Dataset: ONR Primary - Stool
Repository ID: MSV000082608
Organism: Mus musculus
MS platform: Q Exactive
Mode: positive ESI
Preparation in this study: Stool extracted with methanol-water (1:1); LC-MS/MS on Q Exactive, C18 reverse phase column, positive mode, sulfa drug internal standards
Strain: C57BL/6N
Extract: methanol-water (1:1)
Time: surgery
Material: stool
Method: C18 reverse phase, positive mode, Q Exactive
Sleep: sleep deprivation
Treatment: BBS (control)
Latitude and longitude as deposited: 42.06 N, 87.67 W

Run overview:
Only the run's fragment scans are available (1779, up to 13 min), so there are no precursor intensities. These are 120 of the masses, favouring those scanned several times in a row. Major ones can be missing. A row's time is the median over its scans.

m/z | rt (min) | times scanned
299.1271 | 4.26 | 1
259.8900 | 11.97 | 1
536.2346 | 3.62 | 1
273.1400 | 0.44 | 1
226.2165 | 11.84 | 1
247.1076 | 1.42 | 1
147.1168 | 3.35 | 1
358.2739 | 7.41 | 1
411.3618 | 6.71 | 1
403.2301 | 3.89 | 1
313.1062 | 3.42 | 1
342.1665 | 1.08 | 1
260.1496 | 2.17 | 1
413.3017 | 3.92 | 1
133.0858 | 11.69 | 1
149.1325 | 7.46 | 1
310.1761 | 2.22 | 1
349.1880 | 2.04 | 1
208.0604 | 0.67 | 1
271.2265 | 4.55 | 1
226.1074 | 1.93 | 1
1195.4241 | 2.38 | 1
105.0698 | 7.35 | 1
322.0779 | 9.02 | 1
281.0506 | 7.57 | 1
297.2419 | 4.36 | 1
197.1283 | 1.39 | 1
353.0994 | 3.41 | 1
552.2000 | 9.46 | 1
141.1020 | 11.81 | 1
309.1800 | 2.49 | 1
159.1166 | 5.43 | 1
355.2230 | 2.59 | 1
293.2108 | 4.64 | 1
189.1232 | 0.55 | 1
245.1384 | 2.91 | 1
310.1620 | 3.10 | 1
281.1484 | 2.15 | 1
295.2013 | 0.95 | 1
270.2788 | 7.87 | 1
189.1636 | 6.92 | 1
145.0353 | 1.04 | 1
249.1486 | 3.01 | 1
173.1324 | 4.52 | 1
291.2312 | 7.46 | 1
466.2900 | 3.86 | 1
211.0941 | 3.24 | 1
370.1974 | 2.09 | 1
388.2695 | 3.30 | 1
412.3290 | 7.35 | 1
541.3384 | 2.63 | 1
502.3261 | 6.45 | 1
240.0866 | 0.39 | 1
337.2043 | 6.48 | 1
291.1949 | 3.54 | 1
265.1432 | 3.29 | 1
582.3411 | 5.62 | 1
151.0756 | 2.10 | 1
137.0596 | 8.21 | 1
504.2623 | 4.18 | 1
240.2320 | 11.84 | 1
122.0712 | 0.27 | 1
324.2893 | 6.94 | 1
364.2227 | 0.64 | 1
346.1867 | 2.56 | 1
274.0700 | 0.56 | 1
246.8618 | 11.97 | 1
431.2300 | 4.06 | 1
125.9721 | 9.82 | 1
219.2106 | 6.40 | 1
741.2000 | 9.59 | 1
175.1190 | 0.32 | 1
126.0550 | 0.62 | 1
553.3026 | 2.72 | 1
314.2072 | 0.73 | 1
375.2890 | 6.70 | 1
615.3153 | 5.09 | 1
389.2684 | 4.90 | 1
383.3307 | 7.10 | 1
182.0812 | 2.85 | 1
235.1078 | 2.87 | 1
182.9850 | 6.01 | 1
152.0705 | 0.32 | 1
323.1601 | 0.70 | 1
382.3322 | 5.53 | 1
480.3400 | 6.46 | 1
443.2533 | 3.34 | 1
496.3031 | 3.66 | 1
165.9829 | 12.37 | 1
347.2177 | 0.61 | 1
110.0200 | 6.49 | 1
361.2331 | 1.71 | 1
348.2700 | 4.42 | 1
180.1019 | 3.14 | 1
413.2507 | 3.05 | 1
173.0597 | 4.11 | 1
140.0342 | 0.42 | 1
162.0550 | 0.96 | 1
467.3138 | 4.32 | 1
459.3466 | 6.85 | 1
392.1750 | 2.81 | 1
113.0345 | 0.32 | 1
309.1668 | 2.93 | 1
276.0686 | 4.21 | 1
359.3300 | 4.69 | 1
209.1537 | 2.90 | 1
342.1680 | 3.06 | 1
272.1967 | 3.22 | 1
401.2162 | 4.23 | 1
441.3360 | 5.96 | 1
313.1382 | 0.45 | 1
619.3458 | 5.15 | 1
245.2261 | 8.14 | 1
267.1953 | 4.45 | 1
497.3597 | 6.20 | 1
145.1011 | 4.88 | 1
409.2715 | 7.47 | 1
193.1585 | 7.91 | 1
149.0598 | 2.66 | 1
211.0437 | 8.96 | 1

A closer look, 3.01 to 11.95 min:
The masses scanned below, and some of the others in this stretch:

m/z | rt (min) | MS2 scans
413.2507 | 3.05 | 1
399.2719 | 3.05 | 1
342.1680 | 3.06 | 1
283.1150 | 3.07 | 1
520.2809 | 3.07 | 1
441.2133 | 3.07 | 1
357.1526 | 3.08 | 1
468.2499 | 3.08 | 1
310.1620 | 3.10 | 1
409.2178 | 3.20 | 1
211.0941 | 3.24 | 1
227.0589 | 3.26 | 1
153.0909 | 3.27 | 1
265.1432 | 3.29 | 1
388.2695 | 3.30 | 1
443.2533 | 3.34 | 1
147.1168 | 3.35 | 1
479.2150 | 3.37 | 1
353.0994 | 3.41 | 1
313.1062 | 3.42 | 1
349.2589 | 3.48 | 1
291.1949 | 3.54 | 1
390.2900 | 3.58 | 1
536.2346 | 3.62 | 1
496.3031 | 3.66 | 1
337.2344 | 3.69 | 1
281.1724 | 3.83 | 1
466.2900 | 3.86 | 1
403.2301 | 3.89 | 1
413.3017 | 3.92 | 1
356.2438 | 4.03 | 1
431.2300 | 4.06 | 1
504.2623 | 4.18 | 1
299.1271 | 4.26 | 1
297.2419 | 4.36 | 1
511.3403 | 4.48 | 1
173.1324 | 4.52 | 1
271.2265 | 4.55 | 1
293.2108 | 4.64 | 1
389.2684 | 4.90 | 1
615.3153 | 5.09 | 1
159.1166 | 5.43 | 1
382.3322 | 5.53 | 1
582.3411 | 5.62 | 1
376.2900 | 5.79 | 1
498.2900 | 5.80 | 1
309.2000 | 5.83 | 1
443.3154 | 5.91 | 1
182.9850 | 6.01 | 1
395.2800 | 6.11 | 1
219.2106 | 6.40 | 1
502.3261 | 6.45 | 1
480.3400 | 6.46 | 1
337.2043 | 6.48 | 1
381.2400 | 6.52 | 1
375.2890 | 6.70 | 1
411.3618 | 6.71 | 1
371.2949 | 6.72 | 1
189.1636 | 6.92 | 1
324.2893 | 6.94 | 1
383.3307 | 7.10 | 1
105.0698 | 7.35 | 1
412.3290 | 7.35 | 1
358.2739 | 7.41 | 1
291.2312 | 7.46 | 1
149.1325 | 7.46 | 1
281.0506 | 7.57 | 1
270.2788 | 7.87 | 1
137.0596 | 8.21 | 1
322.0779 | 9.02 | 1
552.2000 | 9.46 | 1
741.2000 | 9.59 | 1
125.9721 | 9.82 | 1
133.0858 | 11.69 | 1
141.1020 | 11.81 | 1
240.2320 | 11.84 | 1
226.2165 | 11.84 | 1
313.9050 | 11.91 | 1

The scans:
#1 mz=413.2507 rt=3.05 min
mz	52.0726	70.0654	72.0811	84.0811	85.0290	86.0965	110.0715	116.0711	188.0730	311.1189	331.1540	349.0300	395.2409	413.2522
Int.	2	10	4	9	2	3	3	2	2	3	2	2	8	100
Precursor loses H2O to 395.2409. Candidate ion formulas, none certain: C18H33N6O5+, score 0.52. The first would be C18H32N6O5 as [M+H]+. Under C18H33N6O5+: fragment formulas: 395.2409 C18H31N6O4+, 116.0711 C5H10NO2+, 110.0715 C5H8N3+, 86.0965 C5H12N+, 85.0290 C4H5O2+, 84.0811 C5H10N+, 72.0811 C4H10N+, 70.0654 C4H8N+. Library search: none.

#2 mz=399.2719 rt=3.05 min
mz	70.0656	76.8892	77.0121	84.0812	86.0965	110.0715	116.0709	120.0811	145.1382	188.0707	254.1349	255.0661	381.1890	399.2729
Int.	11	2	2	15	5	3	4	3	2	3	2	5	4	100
By mass alone: 120.0811 C8H10N+, 116.0709 C5H10NO2+, 110.0715 C5H8N3+, 86.0965 C5H12N+, 84.0812 C5H10N+, 70.0656 C4H8N+. Possible markers: 120.0811 (phenylalanine immonium), 110.0715 (histidine immonium), 86.0965 (leucine or isoleucine immonium). Formula: undetermined. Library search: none.

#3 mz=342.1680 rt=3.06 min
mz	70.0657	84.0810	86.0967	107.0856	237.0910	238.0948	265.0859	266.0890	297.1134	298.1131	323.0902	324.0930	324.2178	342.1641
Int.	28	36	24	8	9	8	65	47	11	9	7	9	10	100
By mass alone: 107.0856 C8H11+, 86.0967 C5H12N+, 84.0810 C5H10N+, 70.0657 C4H8N+. Possible markers: 86.0967 (leucine or isoleucine immonium), 84.0810 (lysine or pipecolate immonium), 70.0657 (proline immonium). Formula: undetermined. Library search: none.

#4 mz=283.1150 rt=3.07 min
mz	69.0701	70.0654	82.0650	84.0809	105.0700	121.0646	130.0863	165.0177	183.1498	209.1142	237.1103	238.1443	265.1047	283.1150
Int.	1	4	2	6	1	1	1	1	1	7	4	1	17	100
Precursor loses H2O to 265.1047, CH2O2 to 237.1103, C2H2O3 to 209.1142. By mass alone: 130.0863 C6H12NO2+, 121.0646 C8H9O+, 105.0700 C8H9+, 84.0809 C5H10N+, 82.0650 C5H8N+, 70.0654 C4H8N+, 69.0701 C5H9+. Possible markers: 84.0809 (lysine or pipecolate immonium), 70.0654 (proline immonium). Formula: undetermined. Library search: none.

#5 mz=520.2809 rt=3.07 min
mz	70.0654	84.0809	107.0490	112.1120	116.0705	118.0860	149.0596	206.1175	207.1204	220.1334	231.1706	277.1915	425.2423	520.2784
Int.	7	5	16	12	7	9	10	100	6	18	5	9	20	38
Best ion formula, uncertain: C30H38N3O5+. This scan alone may not settle the call. Estimated probability 0.83.
Peaks:
  520.2784 C30H38N3O5+ (precursor)
  425.2423 C25H33N2O4+ (C5H5NO lost)
  277.1915 C16H25N2O2+
  231.1706 C11H23N2O3+
  220.1334 C13H18NO2+
  206.1175 C12H16NO2+
  149.0596 C9H9O2+
  118.0860 C5H12NO2+
  116.0705 C5H10NO2+
  112.1120 C7H14N+
  107.0490 C7H7O+
  84.0809 C5H10N+
  70.0654 C4H8N+

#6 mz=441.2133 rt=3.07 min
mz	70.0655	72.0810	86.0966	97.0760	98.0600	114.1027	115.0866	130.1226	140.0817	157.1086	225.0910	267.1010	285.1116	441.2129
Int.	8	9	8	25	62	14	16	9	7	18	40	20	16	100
Likely formula C23H28N4O5 ([M+H]+, ion C23H29N4O5+). Estimated probability 0.77.
Peaks:
  441.2129 C23H29N4O5+ (precursor)
  285.1116 C17H17O4+ (C6H12N4O lost)
  267.1010 C17H15O3+ (C6H14N4O2 lost)
  225.0910 C15H13O2+
  157.1086 C6H13N4O+
  140.0817 C6H10N3O+
  130.1226 C7H16NO+
  115.0866 C5H11N2O+
  114.1027 C5H12N3+
  98.0600 C5H8NO+
  97.0760 C5H9N2+
  86.0966 C5H12N+
  72.0810 C4H10N+
  70.0655 C4H8N+
Chance of each structure for C23H28N4O5 [M+H]+:
  N=C(N)NCCCCNC(=O)C1c2cc(CCC(=O)O)ccc2OC1c1ccc(O)cc1 (in silico), p=13%
  N=C(N)NCCCCNC(=O)C1C(c2ccc(O)cc2)C(C(=O)O)C1c1ccc(O)cc1 (in silico), p=3%
  not listed, p=84%

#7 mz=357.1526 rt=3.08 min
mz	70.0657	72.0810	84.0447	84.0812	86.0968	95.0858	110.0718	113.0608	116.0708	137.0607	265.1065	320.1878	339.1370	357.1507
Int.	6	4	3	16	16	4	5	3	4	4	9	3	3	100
By mass alone: 116.0708 C5H10NO2+, 95.0858 C7H11+, 86.0968 C5H12N+, 84.0812 C5H10N+, 84.0447 C4H6NO+, 72.0810 C4H10N+, 70.0657 C4H8N+. Possible markers: 86.0968 (leucine or isoleucine immonium), 84.0812 (lysine or pipecolate immonium), 84.0447 (glutamate or glutamine fragment). Formula: undetermined. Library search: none.

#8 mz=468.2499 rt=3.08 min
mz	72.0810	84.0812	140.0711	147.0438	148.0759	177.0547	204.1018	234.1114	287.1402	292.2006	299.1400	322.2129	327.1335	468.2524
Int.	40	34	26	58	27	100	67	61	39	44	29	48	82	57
By mass alone: 140.0711 C7H10NO2+, 84.0812 C5H10N+, 72.0810 C4H10N+. Possible markers: 84.0812 (lysine or pipecolate immonium). Formula: undetermined. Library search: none. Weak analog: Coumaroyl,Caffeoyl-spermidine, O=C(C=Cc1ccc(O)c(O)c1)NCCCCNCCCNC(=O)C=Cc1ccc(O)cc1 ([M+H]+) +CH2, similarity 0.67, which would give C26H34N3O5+.

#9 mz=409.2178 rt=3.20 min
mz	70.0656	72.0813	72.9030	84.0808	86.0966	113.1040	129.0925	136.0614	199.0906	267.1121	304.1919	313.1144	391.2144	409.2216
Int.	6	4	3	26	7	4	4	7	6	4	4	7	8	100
By mass alone: 136.0614 C5H6N5+, 86.0966 C5H12N+, 84.0808 C5H10N+, 72.0813 C4H10N+, 70.0656 C4H8N+. Possible markers: 136.0614 (protonated adenine), 86.0966 (leucine or isoleucine immonium), 84.0808 (lysine or pipecolate immonium). Formula: undetermined. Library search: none.

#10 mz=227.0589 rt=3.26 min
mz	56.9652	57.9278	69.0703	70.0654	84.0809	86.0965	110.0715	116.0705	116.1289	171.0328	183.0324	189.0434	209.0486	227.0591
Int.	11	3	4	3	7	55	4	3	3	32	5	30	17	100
Likely metal adduct ion. This scan alone may not settle the call. Estimated probability 0.95.

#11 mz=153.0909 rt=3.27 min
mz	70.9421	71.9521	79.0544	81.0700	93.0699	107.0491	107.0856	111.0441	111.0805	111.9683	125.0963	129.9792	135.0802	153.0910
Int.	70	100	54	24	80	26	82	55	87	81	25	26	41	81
Ion formula C9H13O2+; adduct and structure open. Estimated probability 1.00.
Peaks:
  153.0910 C9H13O2+ (precursor)
  135.0802 C9H11O+ (H2O lost)
  125.0963 C8H13O+ (CO lost)
  111.0805 C7H11O+ (C2H2O lost)
  111.0441 C6H7O2+ (C3H6 lost)
  107.0856 C8H11+ (CH2O2 lost)
  107.0491 C7H7O+ (C2H6O lost)
  93.0699 C7H9+ (C2H4O2 lost)
  81.0700 C6H9+ (C3H4O2 lost)
  79.0544 C6H7+ (C3H6O2 lost)

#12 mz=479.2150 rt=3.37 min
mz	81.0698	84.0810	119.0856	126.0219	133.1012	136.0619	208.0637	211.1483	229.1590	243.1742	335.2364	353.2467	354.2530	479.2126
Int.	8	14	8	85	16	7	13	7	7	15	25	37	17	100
By mass alone: 136.0619 C5H6N5+, 133.1012 C10H13+, 119.0856 C9H11+, 84.0810 C5H10N+, 81.0698 C6H9+. Possible markers: 84.0810 (lysine or pipecolate immonium). Formula: undetermined. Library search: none.

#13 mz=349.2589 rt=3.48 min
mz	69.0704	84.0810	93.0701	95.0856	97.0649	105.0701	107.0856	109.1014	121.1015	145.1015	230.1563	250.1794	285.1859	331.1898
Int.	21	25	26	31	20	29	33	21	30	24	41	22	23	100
By mass alone: 145.1015 C11H13+, 121.1015 C9H13+, 109.1014 C8H13+, 107.0856 C8H11+, 105.0701 C8H9+, 97.0649 C6H9O+, 95.0856 C7H11+, 93.0701 C7H9+, 84.0810 C5H10N+, 69.0704 C5H9+. Possible markers: 84.0810 (lysine or pipecolate immonium). Formula: undetermined. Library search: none.

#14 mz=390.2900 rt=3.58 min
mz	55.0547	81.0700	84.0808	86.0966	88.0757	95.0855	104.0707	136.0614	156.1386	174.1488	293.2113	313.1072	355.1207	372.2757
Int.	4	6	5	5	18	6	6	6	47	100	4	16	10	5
By mass alone: 174.1488 C9H20NO2+, 156.1386 C9H18NO+, 104.0707 C4H10NO2+, 95.0855 C7H11+, 88.0757 C4H10NO+, 84.0808 C5H10N+, 81.0700 C6H9+. Formula: undetermined. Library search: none.

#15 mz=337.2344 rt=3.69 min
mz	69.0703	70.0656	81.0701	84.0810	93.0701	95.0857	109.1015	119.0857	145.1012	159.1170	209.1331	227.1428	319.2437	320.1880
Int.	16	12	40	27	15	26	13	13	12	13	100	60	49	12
By mass alone: 119.0857 C9H11+, 109.1015 C8H13+, 95.0857 C7H11+, 93.0701 C7H9+, 84.0810 C5H10N+, 81.0701 C6H9+, 70.0656 C4H8N+, 69.0703 C5H9+. Possible markers: 84.0810 (lysine or pipecolate immonium). Formula: undetermined. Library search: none.

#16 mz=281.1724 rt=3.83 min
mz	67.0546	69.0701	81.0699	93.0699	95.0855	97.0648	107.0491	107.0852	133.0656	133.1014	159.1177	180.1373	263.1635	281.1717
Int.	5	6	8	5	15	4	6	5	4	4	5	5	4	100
By mass alone: 107.0852 C8H11+, 97.0648 C6H9O+, 95.0855 C7H11+, 81.0699 C6H9+, 69.0701 C5H9+, 67.0546 C5H7+. Candidate ion formulas, none certain: C10H26N4O3P+, score 0.39. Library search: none.

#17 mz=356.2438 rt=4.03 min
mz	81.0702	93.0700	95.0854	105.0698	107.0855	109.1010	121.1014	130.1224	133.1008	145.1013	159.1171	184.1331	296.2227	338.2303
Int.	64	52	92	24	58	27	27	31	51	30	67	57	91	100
Ion formula C19H34NO5+; adduct and structure open. Estimated probability 0.92.
Peaks:
  296.2227 C17H30NO3+ (C2H4O2 lost)
  184.1331 C10H18NO2+ (C9H16O3 lost)
  159.1171 C12H15+
  145.1013 C11H13+
  133.1008 C10H13+
  130.1224 C7H16NO+
  121.1014 C9H13+
  109.1010 C8H13+
  107.0855 C8H11+
  105.0698 C8H9+
  95.0854 C7H11+
  93.0700 C7H9+
  81.0702 C6H9+

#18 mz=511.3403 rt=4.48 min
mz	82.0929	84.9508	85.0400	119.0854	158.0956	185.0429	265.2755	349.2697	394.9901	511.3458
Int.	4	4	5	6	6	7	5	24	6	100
By mass alone: 119.0854 C9H11+, 85.0400 C3H5N2O+. Formula: undetermined. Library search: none.

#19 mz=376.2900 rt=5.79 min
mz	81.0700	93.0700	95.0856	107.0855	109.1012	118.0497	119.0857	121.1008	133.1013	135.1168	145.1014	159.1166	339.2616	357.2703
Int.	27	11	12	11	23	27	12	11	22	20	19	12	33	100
By mass alone: 159.1166 C12H15+, 145.1014 C11H13+, 135.1168 C10H15+, 133.1013 C10H13+, 121.1008 C9H13+, 119.0857 C9H11+, 118.0497 C4H8NO3+, 109.1012 C8H13+, 107.0855 C8H11+, 95.0856 C7H11+, 93.0700 C7H9+, 81.0700 C6H9+. Formula: undetermined. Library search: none.

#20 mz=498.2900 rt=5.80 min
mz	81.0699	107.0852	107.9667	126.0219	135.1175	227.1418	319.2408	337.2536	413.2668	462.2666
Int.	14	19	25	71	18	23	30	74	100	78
By mass alone: 107.0852 C8H11+, 81.0699 C6H9+. Formula: undetermined. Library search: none.

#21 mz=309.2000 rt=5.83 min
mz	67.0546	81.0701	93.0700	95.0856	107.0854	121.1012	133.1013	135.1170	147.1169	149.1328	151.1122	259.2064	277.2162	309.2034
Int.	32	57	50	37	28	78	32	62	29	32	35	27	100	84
By mass alone: 151.1122 C10H15O+, 149.1328 C11H17+, 147.1169 C11H15+, 135.1170 C10H15+, 133.1013 C10H13+, 121.1012 C9H13+, 107.0854 C8H11+, 95.0856 C7H11+, 93.0700 C7H9+, 81.0701 C6H9+, 67.0546 C5H7+. Formula: undetermined. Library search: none.

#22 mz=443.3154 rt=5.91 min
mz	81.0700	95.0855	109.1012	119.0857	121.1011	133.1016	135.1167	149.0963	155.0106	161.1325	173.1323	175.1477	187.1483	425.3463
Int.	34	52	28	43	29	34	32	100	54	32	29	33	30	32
Likely formula C28H42O4 ([M+H]+, ion C28H43O4+). Estimated probability 0.87.
Peaks:
  187.1483 C14H19+
  175.1477 C13H19+
  173.1323 C13H17+
  161.1325 C12H17+
  149.0963 C10H13O+
  135.1167 C10H15+
  133.1016 C10H13+
  121.1011 C9H13+
  119.0857 C9H11+
  109.1012 C8H13+
  95.0855 C7H11+
  81.0700 C6H9+

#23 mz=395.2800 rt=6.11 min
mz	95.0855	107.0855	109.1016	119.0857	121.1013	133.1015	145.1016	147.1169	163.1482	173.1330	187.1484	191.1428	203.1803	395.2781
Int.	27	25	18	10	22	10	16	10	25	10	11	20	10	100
Best ion formula, uncertain: C23H39O5+. Estimated probability 0.70.
Peaks:
  395.2781 C23H39O5+ (precursor)
  203.1803 C15H23+ (C8H16O5 lost)
  191.1428 C13H19O+
  187.1484 C14H19+
  173.1330 C13H17+
  163.1482 C12H19+
  147.1169 C11H15+
  145.1016 C11H13+
  133.1015 C10H13+
  121.1013 C9H13+
  119.0857 C9H11+
  109.1016 C8H13+
  107.0855 C8H11+
  95.0855 C7H11+

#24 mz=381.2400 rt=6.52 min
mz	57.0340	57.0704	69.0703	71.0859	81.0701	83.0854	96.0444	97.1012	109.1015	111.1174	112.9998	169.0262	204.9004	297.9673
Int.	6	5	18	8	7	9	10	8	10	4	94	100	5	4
Tentatively Tri(butoxyethyl)phosphate, CCCCOCCOP(=O)(OCCOCCCC)OCCOCCCC (C18H39O7P, [M+H-H2O]+). This ion alone may not settle the call. Estimated probability 0.56.
Peaks:
  169.0262 C4H10O5P+
  112.9998 CH6O4P+
  111.1174 C8H15+
  109.1015 C8H13+
  97.1012 C7H13+
  83.0854 C6H11+
  81.0701 C6H9+
  71.0859 C5H11+
  69.0703 C5H9+
  57.0704 C4H9+
  57.0340 C3H5O+

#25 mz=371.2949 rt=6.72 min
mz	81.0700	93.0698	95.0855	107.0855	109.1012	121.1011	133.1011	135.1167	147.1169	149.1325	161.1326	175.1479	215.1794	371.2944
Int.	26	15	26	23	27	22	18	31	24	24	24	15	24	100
Ion formula C25H39O2+; adduct and structure open. Estimated probability 1.00. Class: Steroids and steroid derivatives.
Peaks:
  371.2944 C25H39O2+ (precursor)
  215.1794 C16H23+ (C9H16O2 lost)
  175.1479 C13H19+ (C12H20O2 lost)
  161.1326 C12H17+
  149.1325 C11H17+
  147.1169 C11H15+
  135.1167 C10H15+
  133.1011 C10H13+
  121.1011 C9H13+
  109.1012 C8H13+
  107.0855 C8H11+
  95.0855 C7H11+
  93.0698 C7H9+
  81.0700 C6H9+

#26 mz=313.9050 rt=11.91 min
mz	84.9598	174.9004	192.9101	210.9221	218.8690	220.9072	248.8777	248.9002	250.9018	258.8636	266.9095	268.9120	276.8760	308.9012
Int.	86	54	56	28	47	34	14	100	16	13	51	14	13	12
Likely inorganic or metal-containing ion. Estimated probability 0.80.

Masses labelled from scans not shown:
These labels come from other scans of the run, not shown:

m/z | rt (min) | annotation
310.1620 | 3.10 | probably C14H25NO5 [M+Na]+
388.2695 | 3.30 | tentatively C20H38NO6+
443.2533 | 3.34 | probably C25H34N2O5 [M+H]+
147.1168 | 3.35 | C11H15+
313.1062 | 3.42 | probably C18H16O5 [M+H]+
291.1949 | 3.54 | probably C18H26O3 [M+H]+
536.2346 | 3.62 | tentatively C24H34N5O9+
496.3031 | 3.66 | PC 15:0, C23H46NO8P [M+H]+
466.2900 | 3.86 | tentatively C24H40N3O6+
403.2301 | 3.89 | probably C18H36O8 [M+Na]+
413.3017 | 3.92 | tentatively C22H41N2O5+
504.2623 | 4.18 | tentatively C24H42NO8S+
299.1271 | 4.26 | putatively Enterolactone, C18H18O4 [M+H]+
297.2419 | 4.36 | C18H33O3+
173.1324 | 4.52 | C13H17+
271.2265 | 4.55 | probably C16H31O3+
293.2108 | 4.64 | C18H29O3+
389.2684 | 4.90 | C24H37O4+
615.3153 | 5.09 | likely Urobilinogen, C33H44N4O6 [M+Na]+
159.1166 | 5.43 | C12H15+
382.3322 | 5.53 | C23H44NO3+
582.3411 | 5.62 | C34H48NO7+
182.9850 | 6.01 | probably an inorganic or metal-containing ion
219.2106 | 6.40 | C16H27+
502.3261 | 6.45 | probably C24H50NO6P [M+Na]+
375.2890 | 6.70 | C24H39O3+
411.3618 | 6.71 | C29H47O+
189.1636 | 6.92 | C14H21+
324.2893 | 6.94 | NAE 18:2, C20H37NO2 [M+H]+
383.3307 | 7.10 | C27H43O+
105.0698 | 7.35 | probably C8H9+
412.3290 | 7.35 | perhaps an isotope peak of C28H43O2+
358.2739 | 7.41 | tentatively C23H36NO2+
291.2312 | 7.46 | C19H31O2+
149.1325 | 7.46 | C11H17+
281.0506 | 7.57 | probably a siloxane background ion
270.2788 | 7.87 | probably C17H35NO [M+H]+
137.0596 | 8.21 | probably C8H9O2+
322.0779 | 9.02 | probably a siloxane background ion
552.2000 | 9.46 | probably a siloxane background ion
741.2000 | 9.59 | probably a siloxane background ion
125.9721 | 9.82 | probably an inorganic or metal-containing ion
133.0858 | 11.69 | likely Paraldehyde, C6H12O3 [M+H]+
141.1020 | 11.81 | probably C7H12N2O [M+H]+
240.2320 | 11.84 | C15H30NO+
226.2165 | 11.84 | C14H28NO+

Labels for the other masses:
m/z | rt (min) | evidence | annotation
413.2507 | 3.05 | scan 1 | unassigned
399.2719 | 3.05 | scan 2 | unassigned
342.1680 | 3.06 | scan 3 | unassigned
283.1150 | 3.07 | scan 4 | unassigned
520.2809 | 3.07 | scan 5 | tentatively C30H38N3O5+
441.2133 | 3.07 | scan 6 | probably C23H28N4O5 [M+H]+
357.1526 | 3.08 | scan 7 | unassigned
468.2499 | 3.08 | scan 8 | unassigned
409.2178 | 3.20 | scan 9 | unassigned
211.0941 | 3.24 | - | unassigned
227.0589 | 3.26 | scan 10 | probably a metal adduct ion
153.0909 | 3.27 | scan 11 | C9H13O2+
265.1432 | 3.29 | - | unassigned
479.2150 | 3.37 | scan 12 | unassigned
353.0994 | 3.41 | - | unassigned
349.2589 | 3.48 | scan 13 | unassigned
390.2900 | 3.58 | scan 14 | unassigned
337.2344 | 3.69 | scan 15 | unassigned
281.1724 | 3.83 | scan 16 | unassigned
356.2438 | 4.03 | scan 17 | C19H34NO5+
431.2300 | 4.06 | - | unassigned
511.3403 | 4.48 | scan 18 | unassigned
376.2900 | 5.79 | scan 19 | unassigned
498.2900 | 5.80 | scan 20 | unassigned
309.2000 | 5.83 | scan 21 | unassigned
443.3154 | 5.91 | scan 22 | probably C28H42O4 [M+H]+
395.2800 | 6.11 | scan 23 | tentatively C23H39O5+
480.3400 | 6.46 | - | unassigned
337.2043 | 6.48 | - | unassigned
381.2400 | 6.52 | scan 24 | tentatively Tri(butoxyethyl)phosphate, C18H39O7P [M+H-H2O]+, usually a lab contaminant
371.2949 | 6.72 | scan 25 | C25H39O2+
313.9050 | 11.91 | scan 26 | probably an inorganic or metal-containing ion